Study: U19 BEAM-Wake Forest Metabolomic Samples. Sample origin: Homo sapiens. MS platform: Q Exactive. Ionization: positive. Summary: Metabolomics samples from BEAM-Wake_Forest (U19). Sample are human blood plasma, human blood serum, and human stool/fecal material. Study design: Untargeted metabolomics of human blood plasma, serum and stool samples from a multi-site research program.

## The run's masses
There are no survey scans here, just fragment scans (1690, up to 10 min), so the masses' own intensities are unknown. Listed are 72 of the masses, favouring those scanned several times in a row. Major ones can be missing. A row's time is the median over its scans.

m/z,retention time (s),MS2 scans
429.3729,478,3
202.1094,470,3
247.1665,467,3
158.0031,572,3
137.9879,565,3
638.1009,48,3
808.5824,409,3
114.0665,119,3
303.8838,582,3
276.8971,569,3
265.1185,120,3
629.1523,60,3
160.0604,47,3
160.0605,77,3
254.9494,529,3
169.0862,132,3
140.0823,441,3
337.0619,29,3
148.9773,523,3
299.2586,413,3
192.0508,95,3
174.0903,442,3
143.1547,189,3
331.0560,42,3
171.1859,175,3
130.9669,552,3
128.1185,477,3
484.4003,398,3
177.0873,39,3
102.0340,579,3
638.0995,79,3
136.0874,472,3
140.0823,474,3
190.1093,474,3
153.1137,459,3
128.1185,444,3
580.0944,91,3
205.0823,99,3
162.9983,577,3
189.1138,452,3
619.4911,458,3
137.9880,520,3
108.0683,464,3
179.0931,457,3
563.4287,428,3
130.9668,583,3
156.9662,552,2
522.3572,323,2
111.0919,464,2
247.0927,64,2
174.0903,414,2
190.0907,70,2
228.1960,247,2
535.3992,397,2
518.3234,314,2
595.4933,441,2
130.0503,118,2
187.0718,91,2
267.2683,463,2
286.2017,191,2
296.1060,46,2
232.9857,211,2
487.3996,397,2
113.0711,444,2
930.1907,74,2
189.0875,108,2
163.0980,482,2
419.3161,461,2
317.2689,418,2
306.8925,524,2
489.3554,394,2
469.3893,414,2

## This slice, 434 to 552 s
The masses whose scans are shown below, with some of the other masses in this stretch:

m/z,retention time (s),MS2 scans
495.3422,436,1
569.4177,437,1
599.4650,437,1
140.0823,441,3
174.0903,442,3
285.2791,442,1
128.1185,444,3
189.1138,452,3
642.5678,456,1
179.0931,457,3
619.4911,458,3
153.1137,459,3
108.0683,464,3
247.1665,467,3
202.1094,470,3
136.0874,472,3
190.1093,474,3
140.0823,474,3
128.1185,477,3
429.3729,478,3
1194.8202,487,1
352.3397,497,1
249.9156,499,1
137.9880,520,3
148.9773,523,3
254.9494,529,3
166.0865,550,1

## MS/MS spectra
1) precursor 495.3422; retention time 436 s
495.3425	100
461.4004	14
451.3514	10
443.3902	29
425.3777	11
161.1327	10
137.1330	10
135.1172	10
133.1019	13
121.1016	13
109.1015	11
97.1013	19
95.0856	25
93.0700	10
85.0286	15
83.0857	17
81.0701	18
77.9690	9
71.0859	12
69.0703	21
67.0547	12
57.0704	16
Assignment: Small ions: 161.1327 C12H17+, 137.1330 C10H17+, 135.1172 C10H15+, 121.1016 C9H13+, 109.1015 C8H13+, 97.1013 C7H13+, 95.0856 C7H11+, 93.0700 C7H9+, 85.0286 C4H5O2+, 83.0857 C6H11+, 81.0701 C6H9+, 71.0859 C5H11+, 69.0703 C5H9+, 67.0547 C5H7+, 57.0704 C4H9+.

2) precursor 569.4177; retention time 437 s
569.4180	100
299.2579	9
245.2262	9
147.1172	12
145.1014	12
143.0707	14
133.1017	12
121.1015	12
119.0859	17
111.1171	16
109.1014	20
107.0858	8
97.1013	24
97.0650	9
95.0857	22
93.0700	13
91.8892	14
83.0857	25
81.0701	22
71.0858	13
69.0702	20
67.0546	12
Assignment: Small ions: 147.1172 C11H15+, 145.1014 C11H13+, 143.0707 C7H11O3+, 133.1017 C10H13+, 121.1015 C9H13+, 119.0859 C9H11+, 111.1171 C8H15+, 109.1014 C8H13+, 107.0858 C8H11+, 97.1013 C7H13+, 97.0650 C6H9O+, 95.0857 C7H11+, 93.0700 C7H9+, 83.0857 C6H11+, 81.0701 C6H9+, 71.0858 C5H11+, 69.0702 C5H9+, 67.0546 C5H7+. Candidate ion formulas, none certain: C31H57N2O7+, score 0.17.

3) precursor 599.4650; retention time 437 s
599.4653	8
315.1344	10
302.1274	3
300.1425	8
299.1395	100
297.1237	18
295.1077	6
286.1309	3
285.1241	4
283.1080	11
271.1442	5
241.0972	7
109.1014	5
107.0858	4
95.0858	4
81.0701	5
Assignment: Ion formula C36H64NaO5+; adduct and structure open. This ion alone may not settle the call.

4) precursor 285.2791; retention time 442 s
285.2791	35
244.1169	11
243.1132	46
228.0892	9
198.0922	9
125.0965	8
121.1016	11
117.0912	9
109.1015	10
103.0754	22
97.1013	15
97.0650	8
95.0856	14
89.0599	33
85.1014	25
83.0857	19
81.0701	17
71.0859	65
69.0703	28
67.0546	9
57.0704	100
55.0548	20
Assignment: Tentatively stearic acid, CCCCCCCCCCCCCCCCCC(=O)O or a related isomer (C18H36O2, [M+H]+). Confidence 0.50. Class: Fatty Acyls.
Assigned peaks: m/z 285.2791 C18H37O2+ precursor; m/z 125.0965 C8H13O+; m/z 121.1016 C9H13+; m/z 117.0912 C6H13O2+; m/z 109.1015 C8H13+; m/z 103.0754 C5H11O2+; m/z 97.1013 C7H13+; m/z 97.0650 C6H9O+; m/z 95.0856 C7H11+; m/z 85.1014 C6H13+; m/z 83.0857 C6H11+; m/z 81.0701 C6H9+; m/z 71.0859 C5H11+; m/z 69.0703 C5H9+; m/z 67.0546 C5H7+; m/z 57.0704 C4H9+; m/z 55.0548 C4H7+

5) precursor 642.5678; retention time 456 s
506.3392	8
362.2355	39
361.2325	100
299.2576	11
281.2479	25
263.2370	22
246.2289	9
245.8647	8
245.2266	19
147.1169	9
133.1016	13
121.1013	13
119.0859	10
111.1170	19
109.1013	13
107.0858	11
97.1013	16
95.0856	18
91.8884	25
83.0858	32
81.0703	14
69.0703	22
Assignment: Small ions: 147.1169 C11H15+, 133.1016 C10H13+, 121.1013 C9H13+, 119.0859 C9H11+, 111.1170 C8H15+, 109.1013 C8H13+, 107.0858 C8H11+, 97.1013 C7H13+, 95.0856 C7H11+, 83.0858 C6H11+, 81.0703 C6H9+, 69.0703 C5H9+.

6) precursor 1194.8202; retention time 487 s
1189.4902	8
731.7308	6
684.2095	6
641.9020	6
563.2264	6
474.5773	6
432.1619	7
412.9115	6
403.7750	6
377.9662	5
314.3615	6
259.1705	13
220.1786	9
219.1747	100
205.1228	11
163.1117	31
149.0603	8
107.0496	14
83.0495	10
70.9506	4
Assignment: Tentatively Antioxidant 1010, CC(C)(C)c1cc(CCC(=O)OCC(COC(=O)CCc2cc(C(C)(C)C)c(O)c(C(C)(C)C)c2)(COC(=O)CCc2cc(C(C)(C)C)c(O)c(C(C)(C)C)c2)COC(=O)CCc2cc(C(C)(C)C)c(O)c(C(C)(C)C)c2)cc(C(C)(C)C)c1O or a related isomer (C73H108O12, [M+NH4]+). Confidence 0.65.
Chance of each structure for C73H108O12 [M+NH4]+: Antioxidant 1010, CC(C)(C)c1cc(CCC(=O)OCC(COC(=O)CCc2cc(C(C)(C)C)c(O)c(C(C)(C)C)c2)(COC(=O)CCc2cc(C(C)(C)C)c(O)c(C(C)(C)C)c2)COC(=O)CCc2cc(C(C)(C)C)c(O)c(C(C)(C)C)c2)cc(C(C)(C)C)c1O 0.44; not listed 0.56
Assigned peaks: m/z 731.7308 C49H95O3+; m/z 259.1705 C17H23O2+; m/z 219.1747 C15H23O+; m/z 205.1228 C13H17O2+; m/z 163.1117 C11H15O+; m/z 149.0603 C9H9O2+; m/z 107.0496 C7H7O+; m/z 83.0495 C5H7O+

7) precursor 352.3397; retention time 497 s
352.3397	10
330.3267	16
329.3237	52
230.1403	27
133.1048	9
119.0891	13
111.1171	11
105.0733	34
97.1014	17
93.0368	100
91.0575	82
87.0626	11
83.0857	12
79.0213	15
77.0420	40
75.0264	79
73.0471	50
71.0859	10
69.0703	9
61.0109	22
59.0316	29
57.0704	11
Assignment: Small ions: 111.1171 C8H15+, 97.1014 C7H13+, 83.0857 C6H11+, 71.0859 C5H11+, 69.0703 C5H9+, 57.0704 C4H9+.

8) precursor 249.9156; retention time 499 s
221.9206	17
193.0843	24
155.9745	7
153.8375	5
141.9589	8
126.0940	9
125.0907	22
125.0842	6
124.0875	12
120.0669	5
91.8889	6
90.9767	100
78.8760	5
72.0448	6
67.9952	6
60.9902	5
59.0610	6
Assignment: Reads as inorganic or metal-containing ion. Confidence 0.80.

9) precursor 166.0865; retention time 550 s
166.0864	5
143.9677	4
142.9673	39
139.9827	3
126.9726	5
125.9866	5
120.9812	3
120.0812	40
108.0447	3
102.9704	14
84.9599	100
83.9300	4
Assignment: Ion formula C9H12NO2+; adduct and structure open. Much of the strong signal is not assigned to this ion.

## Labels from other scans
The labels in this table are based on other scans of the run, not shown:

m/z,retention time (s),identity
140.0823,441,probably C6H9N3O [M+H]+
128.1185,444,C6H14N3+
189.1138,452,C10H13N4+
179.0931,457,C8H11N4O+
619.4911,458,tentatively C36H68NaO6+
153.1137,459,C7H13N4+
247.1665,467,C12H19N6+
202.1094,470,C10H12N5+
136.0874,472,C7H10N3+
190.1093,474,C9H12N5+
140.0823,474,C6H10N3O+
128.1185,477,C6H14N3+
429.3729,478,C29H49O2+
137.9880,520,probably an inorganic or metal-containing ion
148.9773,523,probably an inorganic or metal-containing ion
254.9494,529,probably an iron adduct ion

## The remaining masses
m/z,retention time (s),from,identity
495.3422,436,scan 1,unlabelled
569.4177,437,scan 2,unlabelled
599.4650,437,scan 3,probably C36H64NaO5+
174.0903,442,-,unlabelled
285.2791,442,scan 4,"tentatively stearic acid or an isomer, C18H36O2 [M+H]+"
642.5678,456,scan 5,unlabelled
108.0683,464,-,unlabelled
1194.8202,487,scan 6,"tentatively Antioxidant 1010 or an isomer, C73H108O12 [M+NH4]+, usually a lab contaminant"
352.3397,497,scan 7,unlabelled
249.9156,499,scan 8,probably an inorganic or metal-containing ion
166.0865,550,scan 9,probably C9H12NO2+ (the spectrum may be mixed)